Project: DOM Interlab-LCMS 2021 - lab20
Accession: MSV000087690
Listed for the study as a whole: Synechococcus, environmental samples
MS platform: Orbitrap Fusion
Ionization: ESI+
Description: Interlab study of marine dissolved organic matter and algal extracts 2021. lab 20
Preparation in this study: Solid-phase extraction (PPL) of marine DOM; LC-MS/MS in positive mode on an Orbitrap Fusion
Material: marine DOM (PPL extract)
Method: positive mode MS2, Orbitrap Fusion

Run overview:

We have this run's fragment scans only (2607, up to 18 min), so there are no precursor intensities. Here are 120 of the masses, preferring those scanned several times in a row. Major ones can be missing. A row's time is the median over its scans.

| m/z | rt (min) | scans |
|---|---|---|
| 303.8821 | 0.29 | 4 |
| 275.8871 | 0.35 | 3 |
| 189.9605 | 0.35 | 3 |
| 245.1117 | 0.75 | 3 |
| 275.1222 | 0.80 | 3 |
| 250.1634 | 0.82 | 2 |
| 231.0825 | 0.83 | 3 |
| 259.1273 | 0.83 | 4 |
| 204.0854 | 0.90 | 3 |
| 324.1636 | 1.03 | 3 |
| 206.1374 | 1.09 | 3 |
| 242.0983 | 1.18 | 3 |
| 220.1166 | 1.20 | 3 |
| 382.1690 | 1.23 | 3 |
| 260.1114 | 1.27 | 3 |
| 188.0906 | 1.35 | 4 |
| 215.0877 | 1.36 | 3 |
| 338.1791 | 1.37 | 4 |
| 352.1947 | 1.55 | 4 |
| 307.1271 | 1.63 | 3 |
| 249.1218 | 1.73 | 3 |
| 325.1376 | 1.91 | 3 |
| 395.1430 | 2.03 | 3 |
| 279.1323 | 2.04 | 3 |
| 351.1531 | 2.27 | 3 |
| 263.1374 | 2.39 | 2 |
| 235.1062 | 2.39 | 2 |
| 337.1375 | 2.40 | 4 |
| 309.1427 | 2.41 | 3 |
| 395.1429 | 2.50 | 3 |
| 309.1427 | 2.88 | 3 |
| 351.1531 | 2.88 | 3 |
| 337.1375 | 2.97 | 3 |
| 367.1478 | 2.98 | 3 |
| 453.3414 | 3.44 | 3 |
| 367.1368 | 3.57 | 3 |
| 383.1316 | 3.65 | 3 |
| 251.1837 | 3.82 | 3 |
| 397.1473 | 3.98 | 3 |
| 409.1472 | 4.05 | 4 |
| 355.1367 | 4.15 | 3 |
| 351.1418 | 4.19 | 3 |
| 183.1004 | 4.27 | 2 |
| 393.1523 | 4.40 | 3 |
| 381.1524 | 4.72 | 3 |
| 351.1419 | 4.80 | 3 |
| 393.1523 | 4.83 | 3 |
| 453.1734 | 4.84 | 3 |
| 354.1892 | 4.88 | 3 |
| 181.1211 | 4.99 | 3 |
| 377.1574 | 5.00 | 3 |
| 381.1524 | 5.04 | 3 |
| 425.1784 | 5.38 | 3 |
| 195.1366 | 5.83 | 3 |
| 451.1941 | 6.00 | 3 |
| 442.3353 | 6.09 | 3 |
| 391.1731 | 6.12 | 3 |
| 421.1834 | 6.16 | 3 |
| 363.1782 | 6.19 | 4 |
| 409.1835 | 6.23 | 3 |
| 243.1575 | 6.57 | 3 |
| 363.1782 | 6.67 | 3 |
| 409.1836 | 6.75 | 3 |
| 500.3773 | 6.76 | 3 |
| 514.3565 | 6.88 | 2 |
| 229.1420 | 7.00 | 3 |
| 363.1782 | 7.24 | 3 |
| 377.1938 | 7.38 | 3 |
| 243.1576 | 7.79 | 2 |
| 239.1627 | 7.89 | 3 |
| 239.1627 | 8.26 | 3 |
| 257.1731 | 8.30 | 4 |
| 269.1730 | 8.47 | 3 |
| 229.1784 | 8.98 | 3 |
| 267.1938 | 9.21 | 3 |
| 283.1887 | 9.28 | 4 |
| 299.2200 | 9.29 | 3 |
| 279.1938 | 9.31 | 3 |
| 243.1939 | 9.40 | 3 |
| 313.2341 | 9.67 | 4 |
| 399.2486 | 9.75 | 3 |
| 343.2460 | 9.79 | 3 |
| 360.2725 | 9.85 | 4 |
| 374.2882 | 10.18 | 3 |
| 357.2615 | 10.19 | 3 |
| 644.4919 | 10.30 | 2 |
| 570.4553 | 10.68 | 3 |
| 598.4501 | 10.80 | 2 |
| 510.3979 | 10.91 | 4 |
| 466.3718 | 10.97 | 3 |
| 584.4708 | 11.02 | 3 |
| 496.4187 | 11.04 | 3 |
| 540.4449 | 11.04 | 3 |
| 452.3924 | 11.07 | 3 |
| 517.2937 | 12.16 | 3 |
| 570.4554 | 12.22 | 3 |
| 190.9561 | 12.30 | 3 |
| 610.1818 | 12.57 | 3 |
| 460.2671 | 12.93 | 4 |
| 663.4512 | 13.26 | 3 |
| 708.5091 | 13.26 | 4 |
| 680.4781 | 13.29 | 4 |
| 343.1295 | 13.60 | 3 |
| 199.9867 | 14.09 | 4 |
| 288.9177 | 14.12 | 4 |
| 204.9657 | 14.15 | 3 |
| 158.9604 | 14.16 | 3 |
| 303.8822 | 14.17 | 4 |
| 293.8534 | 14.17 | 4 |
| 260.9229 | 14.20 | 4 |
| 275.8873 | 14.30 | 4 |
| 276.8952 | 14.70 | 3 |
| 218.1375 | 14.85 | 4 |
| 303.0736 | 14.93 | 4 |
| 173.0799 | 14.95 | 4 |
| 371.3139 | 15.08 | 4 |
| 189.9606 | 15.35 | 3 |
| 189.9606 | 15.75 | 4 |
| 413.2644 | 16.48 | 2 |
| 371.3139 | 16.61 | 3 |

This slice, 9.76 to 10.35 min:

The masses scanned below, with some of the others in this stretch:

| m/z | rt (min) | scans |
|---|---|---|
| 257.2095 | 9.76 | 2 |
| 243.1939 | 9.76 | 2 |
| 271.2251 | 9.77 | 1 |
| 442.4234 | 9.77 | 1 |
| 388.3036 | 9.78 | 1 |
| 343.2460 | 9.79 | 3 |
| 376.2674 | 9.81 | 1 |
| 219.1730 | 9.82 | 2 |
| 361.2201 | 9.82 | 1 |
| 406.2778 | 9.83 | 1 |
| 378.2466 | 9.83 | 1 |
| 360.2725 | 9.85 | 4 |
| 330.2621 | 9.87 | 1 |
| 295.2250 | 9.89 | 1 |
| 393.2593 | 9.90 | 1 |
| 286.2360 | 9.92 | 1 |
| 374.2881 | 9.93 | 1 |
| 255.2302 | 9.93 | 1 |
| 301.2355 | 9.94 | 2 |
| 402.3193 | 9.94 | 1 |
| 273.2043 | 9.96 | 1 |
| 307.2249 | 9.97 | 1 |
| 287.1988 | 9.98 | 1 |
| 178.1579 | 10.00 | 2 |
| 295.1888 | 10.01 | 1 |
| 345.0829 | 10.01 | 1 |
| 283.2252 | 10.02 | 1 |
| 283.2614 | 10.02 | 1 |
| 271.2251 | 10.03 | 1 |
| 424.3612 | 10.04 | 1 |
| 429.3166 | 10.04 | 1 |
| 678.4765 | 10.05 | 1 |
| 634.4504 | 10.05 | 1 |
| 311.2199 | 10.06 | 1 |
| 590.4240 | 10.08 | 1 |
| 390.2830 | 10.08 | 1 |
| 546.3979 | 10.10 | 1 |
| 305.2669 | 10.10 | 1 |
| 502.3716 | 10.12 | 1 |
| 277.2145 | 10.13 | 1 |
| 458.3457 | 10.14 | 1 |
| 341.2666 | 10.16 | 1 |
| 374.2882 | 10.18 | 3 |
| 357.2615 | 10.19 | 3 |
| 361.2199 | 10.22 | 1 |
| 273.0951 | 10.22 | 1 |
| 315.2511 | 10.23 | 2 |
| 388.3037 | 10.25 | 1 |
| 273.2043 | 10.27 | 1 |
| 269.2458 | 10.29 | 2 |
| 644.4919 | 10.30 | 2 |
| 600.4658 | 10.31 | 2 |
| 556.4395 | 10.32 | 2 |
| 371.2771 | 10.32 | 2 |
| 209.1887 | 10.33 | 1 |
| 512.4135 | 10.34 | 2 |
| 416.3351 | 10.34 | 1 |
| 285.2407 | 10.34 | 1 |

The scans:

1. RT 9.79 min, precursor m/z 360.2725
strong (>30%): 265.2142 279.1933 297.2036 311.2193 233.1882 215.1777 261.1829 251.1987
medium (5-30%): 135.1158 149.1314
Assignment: Ion C19H38NO5+, likely [M+NH4]+ of C19H34O5; structure open.
Peak assignments:
  135.1158: C10H15+
  149.1314: C11H17+
  215.1777: C16H23+
  233.1882: C16H25O+
  251.1987: C16H27O2+
  261.1829: C17H25O2+
  265.2142: C17H29O2+
  279.1933: C17H27O3+
  297.2036: C17H29O4+
  311.2193: C18H31O4+

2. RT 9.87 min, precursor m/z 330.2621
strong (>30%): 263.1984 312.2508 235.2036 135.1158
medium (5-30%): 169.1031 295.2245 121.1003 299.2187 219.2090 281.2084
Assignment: Ion formula C18H36NO4+; adduct and structure open.
Peak assignments:
  121.1003: C9H13+
  135.1158: C10H15+
  219.2090: C16H27+
  235.2036: C16H27O+
  263.1984: C17H27O2+
  281.2084: C17H29O3+
  295.2245: C18H31O3+ loss of H2O + NH3
  299.2187: C17H31O4+ loss of CH5N
  312.2508: C18H34NO3+ loss of H2O

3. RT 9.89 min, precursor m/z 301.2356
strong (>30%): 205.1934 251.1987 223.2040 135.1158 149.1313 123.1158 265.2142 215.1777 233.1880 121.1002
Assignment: Ion C17H33O4+, likely [M+H]+ of C17H32O4; structure open.
Peak assignments:
  121.1002: C9H13+
  123.1158: C9H15+
  135.1158: C10H15+
  149.1313: C11H17+
  205.1934: C15H25+
  215.1777: C16H23+
  223.2040: C15H27O+ loss of C2H6O3
  233.1880: C16H25O+
  251.1987: C16H27O2+
  265.2142: C17H29O2+ loss of 2 H2O

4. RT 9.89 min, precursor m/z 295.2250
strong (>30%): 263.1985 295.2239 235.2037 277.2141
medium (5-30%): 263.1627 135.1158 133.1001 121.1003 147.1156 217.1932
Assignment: Ion formula C18H31O3+; adduct and structure open.
Peak assignments:
  121.1003: C9H13+
  133.1001: C10H13+
  135.1158: C10H15+
  147.1156: C11H15+
  217.1932: C16H25+ loss of C2H6O3
  235.2037: C16H27O+ loss of C2H4O2
  263.1985: C17H27O2+ loss of CH4O
  277.2141: C18H29O2+ loss of H2O
  295.2239: C18H31O3+ precursor

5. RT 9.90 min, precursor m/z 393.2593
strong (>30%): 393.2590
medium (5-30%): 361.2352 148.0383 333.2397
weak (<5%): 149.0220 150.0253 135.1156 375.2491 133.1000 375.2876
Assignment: Ion formula probably C21H38NaO5+. This spectrum alone may not be enough to confirm it.

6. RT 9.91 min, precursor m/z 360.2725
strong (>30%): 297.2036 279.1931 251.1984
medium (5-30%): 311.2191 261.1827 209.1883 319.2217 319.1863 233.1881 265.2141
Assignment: Ion C19H38NO5+, likely [M+NH4]+ of C19H34O5; structure open.
Peak assignments:
  209.1883: C14H25O+
  233.1881: C16H25O+
  251.1984: C16H27O2+
  261.1827: C17H25O2+
  265.2141: C17H29O2+
  279.1931: C17H27O3+
  297.2036: C17H29O4+
  311.2191: C18H31O4+

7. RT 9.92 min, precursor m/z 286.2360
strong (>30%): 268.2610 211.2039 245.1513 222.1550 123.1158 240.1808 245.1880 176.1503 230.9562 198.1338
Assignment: Ion formula C16H32NO3+; adduct and structure open. This scan alone may not settle the call.

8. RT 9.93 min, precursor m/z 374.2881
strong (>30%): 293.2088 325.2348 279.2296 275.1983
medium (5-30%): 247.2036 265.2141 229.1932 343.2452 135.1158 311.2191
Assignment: Ion formula C20H40NO5+; adduct and structure open.
Peak assignments:
  135.1158: C10H15+
  229.1932: C17H25+
  247.2036: C17H27O+
  265.2141: C17H29O2+
  275.1983: C18H27O2+
  279.2296: C18H31O2+
  293.2088: C18H29O3+
  311.2191: C18H31O4+
  325.2348: C19H33O4+
  343.2452: C19H35O5+ loss of CH5N

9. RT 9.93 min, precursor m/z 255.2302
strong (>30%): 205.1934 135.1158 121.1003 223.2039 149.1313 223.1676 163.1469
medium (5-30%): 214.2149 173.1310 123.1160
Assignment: A weak lead: FA 15:1 methyl ester, C16H30O2, [M+H]+.
Peak assignments:
  121.1003: C9H13+
  123.1160: C9H15+
  135.1158: C10H15+
  205.1934: C15H25+
  223.2039: C15H27O+ loss of CH4O

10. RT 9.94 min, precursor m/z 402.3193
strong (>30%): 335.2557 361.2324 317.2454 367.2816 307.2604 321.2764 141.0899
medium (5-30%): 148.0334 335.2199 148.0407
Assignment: Ion C22H44NO5+, likely [M+NH4]+ of C22H40O5; structure open.
Peak assignments:
  141.0899: C8H13O2+
  307.2604: C20H35O2+
  317.2454: C21H33O2+
  321.2764: C21H37O2+
  335.2557: C21H35O3+
  367.2816: C22H39O4+ loss of H2O + NH3

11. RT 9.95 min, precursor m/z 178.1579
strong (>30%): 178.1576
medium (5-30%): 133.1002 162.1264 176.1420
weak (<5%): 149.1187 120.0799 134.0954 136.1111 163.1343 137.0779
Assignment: Ion C12H20N+, likely [M+H]+ of C12H19N; structure open. Class: Benzene and substituted derivatives.
Peak assignments:
  120.0799: C8H10N+ loss of C4H10
  133.1002: C10H13+ loss of C2H7N
  134.0954: C9H12N+ loss of C3H8
  136.1111: C9H14N+ loss of C3H6
  149.1187: C10H15N+•
  162.1264: C11H16N+ loss of CH4
  163.1343: C11H17N+•
  178.1576: C12H20N+ precursor
Ranked candidates for C12H19N [M+H]+:
  2,6-Diisopropylaniline, CC(C)c1cccc(C(C)C)c1N, p=31%
  none of these, p=69%

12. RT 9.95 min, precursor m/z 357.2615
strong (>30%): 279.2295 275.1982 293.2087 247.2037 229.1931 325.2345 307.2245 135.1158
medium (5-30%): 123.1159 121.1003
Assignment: Ion C20H37O5+, likely [M+H]+ of C20H36O5; structure open.
Peak assignments:
  121.1003: C9H13+
  123.1159: C9H15+
  135.1158: C10H15+
  229.1931: C17H25+
  247.2037: C17H27O+
  275.1982: C18H27O2+
  279.2295: C18H31O2+ loss of C2H6O3
  293.2087: C18H29O3+
  307.2245: C19H31O3+
  325.2345: C19H33O4+ loss of CH4O

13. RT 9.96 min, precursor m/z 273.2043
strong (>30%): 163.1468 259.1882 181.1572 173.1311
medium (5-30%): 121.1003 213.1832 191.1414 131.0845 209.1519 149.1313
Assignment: Ion C15H29O4+, likely [M+H]+ of C15H28O4; structure open. Class: Fatty Acyls.
Peak assignments:
  121.1003: C9H13+
  131.0845: C10H11+
  149.1313: C11H17+
  163.1468: C12H19+
  173.1311: C13H17+
  181.1572: C12H21O+ loss of C3H8O3
  191.1414: C13H19O+
  209.1519: C13H21O2+
  213.1832: C13H25O2+ loss of C2H4O2
  259.1882: C14H27O4+ loss of CH2
Ranked candidates for C15H28O4 [M+H]+:
  Dimethyl brassylate, COC(=O)CCCCCCCCCCCC(=O)OC, p=15%
  none of these, p=85%

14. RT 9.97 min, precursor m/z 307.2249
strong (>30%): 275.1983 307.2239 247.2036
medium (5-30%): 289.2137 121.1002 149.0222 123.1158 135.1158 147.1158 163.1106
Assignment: Ion formula C19H31O3+; adduct and structure open.
Peak assignments:
  121.1002: C9H13+
  123.1158: C9H15+
  135.1158: C10H15+
  147.1158: C11H15+
  163.1106: C11H15O+
  247.2036: C17H27O+ loss of C2H4O2
  275.1983: C18H27O2+ loss of CH4O
  289.2137: C19H29O2+ loss of H2O
  307.2239: C19H31O3+ precursor

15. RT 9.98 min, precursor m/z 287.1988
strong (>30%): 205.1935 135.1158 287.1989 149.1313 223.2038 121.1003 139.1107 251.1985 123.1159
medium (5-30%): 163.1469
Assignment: Ion formula C19H27O2+; adduct and structure open.
Peak assignments:
  121.1003: C9H13+
  123.1159: C9H15+
  135.1158: C10H15+
  139.1107: C9H15O+
  149.1313: C11H17+
  163.1469: C12H19+
  205.1935: C15H25+ loss of C4H2O2
  287.1989: C19H27O2+ precursor

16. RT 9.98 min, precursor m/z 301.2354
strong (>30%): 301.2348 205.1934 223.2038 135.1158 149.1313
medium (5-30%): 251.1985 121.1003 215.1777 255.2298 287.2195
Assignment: Ion C17H33O4+, likely [M+H]+ of C17H32O4; structure open. Class: Fatty Acyls.
Peak assignments:
  121.1003: C9H13+
  135.1158: C10H15+
  149.1313: C11H17+
  205.1934: C15H25+
  215.1777: C16H23+
  223.2038: C15H27O+ loss of C2H6O3
  251.1985: C16H27O2+
  255.2298: C16H31O2+ loss of CH2O2
  287.2195: C16H31O4+ loss of CH2
  301.2348: C17H33O4+ precursor
Ranked candidates for C17H32O4 [M+H]+:
  16-methoxy-16-oxohexadecanoic acid, COC(=O)CCCCCCCCCCCCCCC(=O)O, p=9%
  Heptadecanedioic acid, O=C(O)CCCCCCCCCCCCCCCC(=O)O, p=5%
  none of these, p=86%

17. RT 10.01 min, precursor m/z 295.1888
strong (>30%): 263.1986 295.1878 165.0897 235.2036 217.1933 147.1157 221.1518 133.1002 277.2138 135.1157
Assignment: Ion C17H27O4+, likely [M+H]+ of C17H26O4; structure open.
Peak assignments:
  133.1002: C10H13+
  135.1157: C10H15+
  147.1157: C11H15+
  165.0897: C10H13O2+
  217.1933: C16H25+ loss of CH2O4
  221.1518: C14H21O2+ loss of C3H6O2
  295.1878: C17H27O4+ precursor

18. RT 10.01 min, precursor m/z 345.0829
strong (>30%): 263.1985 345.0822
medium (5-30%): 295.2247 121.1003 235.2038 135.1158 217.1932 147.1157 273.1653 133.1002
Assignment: Small ions: 135.1158 C10H15+, 133.1002 C10H13+, 121.1003 C9H13+.

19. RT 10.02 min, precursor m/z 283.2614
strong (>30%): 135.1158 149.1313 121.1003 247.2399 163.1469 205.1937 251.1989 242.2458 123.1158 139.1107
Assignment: Ion C18H35O2+, likely [M+H]+ of C18H34O2; structure open.
Peak assignments:
  121.1003: C9H13+
  123.1158: C9H15+
  135.1158: C10H15+
  139.1107: C9H15O+
  149.1313: C11H17+
  205.1937: C15H25+
  247.2399: C18H31+ loss of 2 H2O

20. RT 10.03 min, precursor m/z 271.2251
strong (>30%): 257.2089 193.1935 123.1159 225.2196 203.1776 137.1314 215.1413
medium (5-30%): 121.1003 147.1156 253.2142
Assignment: Ion formula C16H31O3+; adduct and structure open.
Peak assignments:
  121.1003: C9H13+
  123.1159: C9H15+
  137.1314: C10H17+
  147.1156: C11H15+
  193.1935: C14H25+ loss of C2H6O3
  203.1776: C15H23+
  225.2196: C15H29O+ loss of CH2O2
  253.2142: C16H29O2+ loss of H2O
  257.2089: C15H29O3+ loss of CH2

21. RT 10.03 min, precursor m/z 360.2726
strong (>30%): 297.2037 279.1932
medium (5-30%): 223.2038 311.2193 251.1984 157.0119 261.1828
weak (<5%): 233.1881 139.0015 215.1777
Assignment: Ion C19H38NO5+, likely [M+NH4]+ of C19H34O5; structure open.
Peak assignments:
  223.2038: C15H27O+
  251.1984: C16H27O2+
  261.1828: C17H25O2+
  279.1932: C17H27O3+
  297.2037: C17H29O4+
  311.2193: C18H31O4+

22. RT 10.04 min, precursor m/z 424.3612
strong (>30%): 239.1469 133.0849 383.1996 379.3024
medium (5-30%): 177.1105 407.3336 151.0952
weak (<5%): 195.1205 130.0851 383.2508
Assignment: [M+NH4]+ of C22H46O6; a weak lead is Laureth-5, CCCCCCCCCCCCOCCOCCOCCOCCOCCO or something close to it. Class: Organooxygen compounds.
Peak assignments:
  151.0952: C6H15O4+
  239.1469: C10H23O6+
  379.3024: C20H43O6+ loss of C2H7N
  407.3336: C22H47O6+ loss of NH3

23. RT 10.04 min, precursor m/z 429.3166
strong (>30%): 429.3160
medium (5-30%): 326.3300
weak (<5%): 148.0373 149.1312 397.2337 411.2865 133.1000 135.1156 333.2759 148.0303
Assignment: Comes out with scan 22, and the two masses fit one molecule, C22H46O6, as [M+NH4]+ there and [M+Na]+ here. So this ion is probably C22H46NaO6+.

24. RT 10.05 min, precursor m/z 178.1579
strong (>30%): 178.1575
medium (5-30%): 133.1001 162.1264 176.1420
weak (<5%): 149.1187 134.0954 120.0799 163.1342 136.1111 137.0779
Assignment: Ion C12H20N+, likely [M+H]+ of C12H19N; structure open. Class: Benzene and substituted derivatives.
Peak assignments:
  120.0799: C8H10N+ loss of C4H10
  133.1001: C10H13+ loss of C2H7N
  134.0954: C9H12N+ loss of C3H8
  136.1111: C9H14N+ loss of C3H6
  149.1187: C10H15N+•
  162.1264: C11H16N+ loss of CH4
  163.1342: C11H17N+•
  178.1575: C12H20N+ precursor
Ranked candidates for C12H19N [M+H]+:
  2,6-Diisopropylaniline, CC(C)c1cccc(C(C)C)c1N, p=31%
  none of these, p=69%

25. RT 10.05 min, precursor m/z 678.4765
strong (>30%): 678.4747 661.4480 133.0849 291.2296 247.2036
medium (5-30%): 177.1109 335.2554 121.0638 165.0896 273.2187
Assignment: Ion C35H68NO11+, likely [M+NH4]+ of C35H64O11; structure open.
Peak assignments:
  121.0638: C8H9O+
  133.0849: C6H13O3+
  165.0896: C10H13O2+
  177.1109: C8H17O4+
  247.2036: C17H27O+
  273.2187: C19H29O+
  291.2296: C19H31O2+
  335.2554: C21H35O3+
  661.4480: C35H65O11+ loss of NH3
  678.4747: C35H68NO11+ precursor
Ranked candidates for C35H64O11 [M+NH4]+:
  CCCCCCCCCc1ccc(OCCOCCOCCOCCOCCOCCOCCOCCOCCOCCO)cc1, p=27%
  CCCCCCC(C)(C)c1ccc(OCCOCCOCCOCCOCCOCCOCCOCCOCCOCCO)cc1, p=16%
  CC(C)CC(C)CC(C)c1ccc(OCCOCCOCCOCCOCCOCCOCCOCCOCCOCCO)cc1, p=4%
  none of these, p=53%

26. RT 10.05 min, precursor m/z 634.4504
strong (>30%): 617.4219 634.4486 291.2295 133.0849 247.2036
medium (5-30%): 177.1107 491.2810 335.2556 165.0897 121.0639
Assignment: Tentatively Nonoxynol-9, CCCCCCCCCc1ccc(OCCOCCOCCOCCOCCOCCOCCOCCOCCO)cc1 (C33H60O10, [M+NH4]+). Class: Phenol ethers.
Peak assignments:
  121.0639: C8H9O+
  133.0849: C6H13O3+
  165.0897: C10H13O2+
  177.1107: C8H17O4+
  247.2036: C17H27O+
  291.2295: C19H31O2+
  335.2556: C21H35O3+
  491.2810: C24H43O10+
  617.4219: C33H61O10+ loss of NH3
  634.4486: C33H64NO10+ precursor
Ranked candidates for C33H60O10 [M+NH4]+:
  Nonoxynol-9, CCCCCCCCCc1ccc(OCCOCCOCCOCCOCCOCCOCCOCCOCCO)cc1, p=52%
  CCC(C)CCC(CC)c1ccc(OCCOCCOCCOCCOCCOCCOCCOCCOCCO)cc1, p=7%
  CCC(C)CC(C)(CC)c1ccc(OCCOCCOCCOCCOCCOCCOCCOCCOCCO)cc1, p=6%
  CCCCCCC(C)(C)c1ccc(OCCOCCOCCOCCOCCOCCOCCOCCOCCO)cc1, p=5%
  none of these, p=30%

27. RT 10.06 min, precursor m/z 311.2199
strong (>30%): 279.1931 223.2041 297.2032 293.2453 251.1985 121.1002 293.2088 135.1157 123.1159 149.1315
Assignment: Ion formula C18H31O4+; adduct and structure open.
Peak assignments:
  121.1002: C9H13+
  123.1159: C9H15+
  135.1157: C10H15+
  149.1315: C11H17+
  223.2041: C15H27O+ loss of C3H4O3
  251.1985: C16H27O2+ loss of C2H4O2
  279.1931: C17H27O3+ loss of CH4O
  293.2088: C18H29O3+ loss of H2O
  297.2032: C17H29O4+ loss of CH2

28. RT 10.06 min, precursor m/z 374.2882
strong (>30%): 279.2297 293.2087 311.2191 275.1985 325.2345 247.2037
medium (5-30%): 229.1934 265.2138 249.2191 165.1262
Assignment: Comes out with scan 12, and together they fit one molecule, C20H36O5, as [M+H]+ there and [M+NH4]+ here. That would make the ion C20H40NO5+.
Peak assignments:
  165.1262: C11H17O+
  229.1934: C17H25+
  247.2037: C17H27O+
  249.2191: C17H29O+
  265.2138: C17H29O2+
  275.1985: C18H27O2+
  279.2297: C18H31O2+
  293.2087: C18H29O3+
  311.2191: C18H31O4+
  325.2345: C19H33O4+

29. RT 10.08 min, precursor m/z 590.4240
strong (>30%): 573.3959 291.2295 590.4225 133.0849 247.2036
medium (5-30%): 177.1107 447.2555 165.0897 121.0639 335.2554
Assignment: [M+NH4]+ of C31H56O9; a weak lead is CCCCCCCCCc1ccc(OCCOCCOCCOCCOCCOCCOCCOCCO)cc1 or something close to it. Class: Benzene and substituted derivatives.
Peak assignments:
  121.0639: C8H9O+
  165.0897: C10H13O2+
  247.2036: C17H27O+
  291.2295: C19H31O2+
  447.2555: C22H39O9+
  573.3959: C31H57O9+ loss of NH3
  590.4225: C31H60NO9+ precursor
Ranked candidates for C31H56O9 [M+NH4]+:
  CCCCCCC(C)(C)c1ccc(OCCOCCOCCOCCOCCOCCOCCOCCO)cc1, p=19%
  CCCCCCCCCc1ccc(OCCOCCOCCOCCOCCOCCOCCOCCO)cc1, p=19%
  none of these, p=62%

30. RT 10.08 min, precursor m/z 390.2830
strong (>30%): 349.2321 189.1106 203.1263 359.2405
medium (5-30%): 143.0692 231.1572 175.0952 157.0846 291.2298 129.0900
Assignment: Ion C20H40NO6+, likely [M+NH4]+ of C20H36O6; structure open.
Peak assignments:
  129.0900: C7H13O2+
  143.0692: C7H11O3+
  157.0846: C8H13O3+
  175.0952: C8H15O4+
  189.1106: C9H17O4+
  203.1263: C10H19O4+
  231.1572: C12H23O4+
  291.2298: C19H31O2+
  359.2405: C19H35O6+ loss of CH5N

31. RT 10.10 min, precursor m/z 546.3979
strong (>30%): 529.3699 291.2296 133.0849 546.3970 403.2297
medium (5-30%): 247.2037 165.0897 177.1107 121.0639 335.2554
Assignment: Ion C29H56NO8+, likely [M+NH4]+ of C29H52O8; structure open. Class: Benzene and substituted derivatives.
Peak assignments:
  121.0639: C8H9O+
  165.0897: C10H13O2+
  247.2037: C17H27O+
  291.2296: C19H31O2+
  403.2297: C20H35O8+
  529.3699: C29H53O8+ loss of NH3
  546.3970: C29H56NO8+ precursor
Ranked candidates for C29H52O8 [M+NH4]+:
  CCCCCCC(C)(C)c1ccc(OCCOCCOCCOCCOCCOCCOCCO)cc1, p=31%
  CCCCCCCCCc1ccc(OCCOCCOCCOCCOCCOCCOCCO)cc1, p=15%
  CCC(C)CCC(CC)c1ccc(OCCOCCOCCOCCOCCOCCOCCO)cc1, p=5%
  CC(C)CCCCCCc1ccc(OCCOCCOCCOCCOCCOCCOCCO)cc1, p=4%
  none of these, p=45%

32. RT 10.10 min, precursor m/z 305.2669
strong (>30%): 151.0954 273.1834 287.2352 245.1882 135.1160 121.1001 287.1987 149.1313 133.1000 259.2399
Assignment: Ion formula probably C17H37O4+. This scan alone may not settle the call.

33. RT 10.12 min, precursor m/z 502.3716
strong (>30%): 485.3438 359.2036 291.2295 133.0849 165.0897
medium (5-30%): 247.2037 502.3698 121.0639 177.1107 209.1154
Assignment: Ion C27H52NO7+, likely [M+NH4]+ of C27H48O7; structure open. Class: Benzene and substituted derivatives.
Peak assignments:
  121.0639: C8H9O+
  165.0897: C10H13O2+
  209.1154: C12H17O3+
  247.2037: C17H27O+
  359.2036: C18H31O7+
  485.3438: C27H49O7+ loss of NH3
  502.3698: C27H52NO7+ precursor
Ranked candidates for C27H48O7 [M+NH4]+:
  CCCCCCC(C)(C)c1ccc(OCCOCCOCCOCCOCCOCCO)cc1, p=13%
  CCCCCCCCCc1ccc(OCCOCCOCCOCCOCCOCCO)cc1, p=12%
  none of these, p=75%

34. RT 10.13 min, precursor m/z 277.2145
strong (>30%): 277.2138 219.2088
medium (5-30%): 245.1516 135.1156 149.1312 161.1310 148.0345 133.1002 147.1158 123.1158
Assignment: Ion formula C18H29O2+; adduct and structure open.
Peak assignments:
  123.1158: C9H15+
  133.1002: C10H13+
  135.1156: C10H15+
  147.1158: C11H15+
  149.1312: C11H17+
  161.1310: C12H17+
  219.2088: C16H27+ loss of C2H2O2
  277.2138: C18H29O2+ precursor

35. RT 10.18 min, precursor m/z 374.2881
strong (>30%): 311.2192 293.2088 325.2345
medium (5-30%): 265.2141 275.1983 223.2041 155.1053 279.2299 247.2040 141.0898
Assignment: This mass peaks at the same time as that of scan 12, and the two masses fit one molecule, C20H36O5, as [M+H]+ there and [M+NH4]+ here. That would make the ion C20H40NO5+.
Peak assignments:
  141.0898: C8H13O2+
  155.1053: C9H15O2+
  223.2041: C15H27O+
  247.2040: C17H27O+
  265.2141: C17H29O2+
  275.1983: C18H27O2+
  279.2299: C18H31O2+
  293.2088: C18H29O3+
  311.2192: C18H31O4+
  325.2345: C19H33O4+

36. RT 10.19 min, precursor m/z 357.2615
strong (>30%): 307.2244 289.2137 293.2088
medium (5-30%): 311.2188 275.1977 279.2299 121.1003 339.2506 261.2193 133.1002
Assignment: Ion C20H37O5+, likely [M+H]+ of C20H36O5; structure open.
Peak assignments:
  121.1003: C9H13+
  133.1002: C10H13+
  261.2193: C18H29O+
  275.1977: C18H27O2+
  279.2299: C18H31O2+ loss of C2H6O3
  289.2137: C19H29O2+
  293.2088: C18H29O3+
  307.2244: C19H31O3+
  311.2188: C18H31O4+ loss of C2H6O
  339.2506: C20H35O4+ loss of H2O

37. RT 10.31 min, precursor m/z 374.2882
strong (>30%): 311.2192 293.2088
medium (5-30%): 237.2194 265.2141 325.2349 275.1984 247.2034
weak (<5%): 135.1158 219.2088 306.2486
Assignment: This mass peaks at the same time as that of scan 12, and the two masses fit one molecule, C20H36O5, as [M+H]+ there and [M+NH4]+ here. That would make the ion C20H40NO5+.
Peak assignments:
  237.2194: C16H29O+
  247.2034: C17H27O+
  265.2141: C17H29O2+
  275.1984: C18H27O2+
  293.2088: C18H29O3+
  311.2192: C18H31O4+
  325.2349: C19H33O4+

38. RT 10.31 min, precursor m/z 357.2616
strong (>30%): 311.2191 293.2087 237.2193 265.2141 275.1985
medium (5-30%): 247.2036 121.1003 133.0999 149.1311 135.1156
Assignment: Ion C20H37O5+, likely [M+H]+ of C20H36O5; structure open.
Peak assignments:
  121.1003: C9H13+
  133.0999: C10H13+
  135.1156: C10H15+
  149.1311: C11H17+
  237.2193: C16H29O+
  247.2036: C17H27O+
  265.2141: C17H29O2+ loss of C3H8O3
  275.1985: C18H27O2+
  293.2087: C18H29O3+
  311.2191: C18H31O4+ loss of C2H6O

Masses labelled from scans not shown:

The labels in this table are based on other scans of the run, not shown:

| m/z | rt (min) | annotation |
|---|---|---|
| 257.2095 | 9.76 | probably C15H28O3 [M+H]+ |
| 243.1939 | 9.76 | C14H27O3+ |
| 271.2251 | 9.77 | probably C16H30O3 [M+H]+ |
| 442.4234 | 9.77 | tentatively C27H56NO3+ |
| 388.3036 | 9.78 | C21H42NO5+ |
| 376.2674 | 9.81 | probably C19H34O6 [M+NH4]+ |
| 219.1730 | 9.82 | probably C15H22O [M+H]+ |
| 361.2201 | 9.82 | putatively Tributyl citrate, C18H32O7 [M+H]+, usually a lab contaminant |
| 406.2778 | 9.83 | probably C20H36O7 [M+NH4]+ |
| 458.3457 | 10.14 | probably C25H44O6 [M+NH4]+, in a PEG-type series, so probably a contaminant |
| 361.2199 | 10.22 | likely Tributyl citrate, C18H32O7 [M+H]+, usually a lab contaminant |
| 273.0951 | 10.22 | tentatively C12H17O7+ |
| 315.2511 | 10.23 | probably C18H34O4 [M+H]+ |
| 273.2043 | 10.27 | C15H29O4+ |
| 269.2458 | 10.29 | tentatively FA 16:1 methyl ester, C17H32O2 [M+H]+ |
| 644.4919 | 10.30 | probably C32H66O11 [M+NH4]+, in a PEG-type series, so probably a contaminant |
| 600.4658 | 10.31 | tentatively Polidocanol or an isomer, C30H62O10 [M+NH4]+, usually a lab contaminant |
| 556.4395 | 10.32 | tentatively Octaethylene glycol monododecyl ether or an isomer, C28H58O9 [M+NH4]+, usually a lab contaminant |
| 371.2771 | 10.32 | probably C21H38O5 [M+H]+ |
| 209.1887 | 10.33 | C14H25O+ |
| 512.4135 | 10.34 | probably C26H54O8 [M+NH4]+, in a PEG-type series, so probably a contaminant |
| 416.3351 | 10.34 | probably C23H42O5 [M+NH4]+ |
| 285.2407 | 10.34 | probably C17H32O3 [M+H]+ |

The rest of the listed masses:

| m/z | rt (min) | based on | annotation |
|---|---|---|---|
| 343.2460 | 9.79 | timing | probably [M+H]+ of the molecule that gives 360.2725 (C19H34O5) |
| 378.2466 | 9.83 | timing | probably [M+NH4]+ of the molecule that gives 361.2201 (putatively Tributyl citrate), usually a lab contaminant |
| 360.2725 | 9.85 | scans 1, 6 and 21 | probably C19H34O5 [M+NH4]+ |
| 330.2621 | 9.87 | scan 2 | C18H36NO4+ |
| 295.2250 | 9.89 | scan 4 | C18H31O3+ |
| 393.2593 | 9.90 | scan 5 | tentatively C21H38NaO5+ |
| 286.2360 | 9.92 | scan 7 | probably C16H32NO3+ |
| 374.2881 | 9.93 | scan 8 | C20H40NO5+ |
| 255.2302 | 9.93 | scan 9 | tentatively FA 15:1 methyl ester, C16H30O2 [M+H]+ |
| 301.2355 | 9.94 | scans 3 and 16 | probably C17H32O4 [M+H]+ |
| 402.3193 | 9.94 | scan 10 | probably C22H40O5 [M+NH4]+ |
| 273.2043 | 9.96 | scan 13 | probably C15H28O4 [M+H]+ |
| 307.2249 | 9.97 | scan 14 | C19H31O3+ |
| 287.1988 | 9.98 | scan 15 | C19H27O2+ |
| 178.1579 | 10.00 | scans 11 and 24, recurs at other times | probably C12H19N [M+H]+ (perhaps background, or a peak's tail) |
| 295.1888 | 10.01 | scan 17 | probably C17H26O4 [M+H]+ |
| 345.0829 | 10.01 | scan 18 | unknown |
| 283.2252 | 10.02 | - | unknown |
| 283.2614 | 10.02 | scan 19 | probably C18H34O2 [M+H]+ |
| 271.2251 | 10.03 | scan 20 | C16H31O3+ |
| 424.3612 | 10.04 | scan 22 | tentatively Laureth-5 or an isomer, C22H46O6 [M+NH4]+, usually a lab contaminant |
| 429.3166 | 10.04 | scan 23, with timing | probably [M+Na]+ of the molecule that gives 424.3612 (tentatively Laureth-5 or an isomer), usually a lab contaminant |
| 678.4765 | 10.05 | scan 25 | probably C35H64O11 [M+NH4]+, in a PEG-type series, so probably a contaminant |
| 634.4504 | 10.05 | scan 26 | tentatively Nonoxynol-9, C33H60O10 [M+NH4]+, usually a lab contaminant |
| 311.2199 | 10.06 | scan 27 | C18H31O4+ |
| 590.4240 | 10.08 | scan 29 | tentatively CCCCCCCCCc1ccc(OCCOCCOCCOCCOCCOCCOCCOCCO)cc1 or an isomer, C31H56O9 [M+NH4]+, usually a lab contaminant |
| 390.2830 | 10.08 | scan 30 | probably C20H36O6 [M+NH4]+ |
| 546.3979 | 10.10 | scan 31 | probably C29H52O8 [M+NH4]+, in a PEG-type series, so probably a contaminant |
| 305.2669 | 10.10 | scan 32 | tentatively C17H37O4+ |
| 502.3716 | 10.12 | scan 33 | probably C27H48O7 [M+NH4]+, in a PEG-type series, so probably a contaminant |
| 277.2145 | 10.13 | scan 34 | C18H29O2+ |
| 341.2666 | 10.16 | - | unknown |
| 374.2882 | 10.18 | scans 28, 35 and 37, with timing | probably [M+NH4]+ of the molecule that gives 357.2615 (C20H36O5) |
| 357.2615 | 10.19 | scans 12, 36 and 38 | probably C20H36O5 [M+H]+ |
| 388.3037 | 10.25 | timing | probably [M+NH4]+ of the molecule that gives 371.2771 (C21H38O5) |

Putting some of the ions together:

- At 9.82 min, 2 masses probably come from one molecule, putatively Tributyl citrate (C18H32O7), usually a lab contaminant: 361.2201 [M+H]+ and 378.2466 [M+NH4]+.
- At 9.85 min, 2 masses probably come from one molecule, C19H34O5: 360.2725 [M+NH4]+ and 343.2460 [M+H]+.
- At 10.04 min, 2 masses probably come from one molecule, tentatively Laureth-5 or an isomer (C22H46O6), usually a lab contaminant: 424.3612 [M+NH4]+ and 429.3166 [M+Na]+.
- At 10.19 min, 2 masses probably come from one molecule, C20H36O5: 357.2615 [M+H]+ and 374.2882 [M+NH4]+.
- At 10.32 min, 2 masses probably come from one molecule, C21H38O5: 371.2771 [M+H]+ and 388.3037 [M+NH4]+.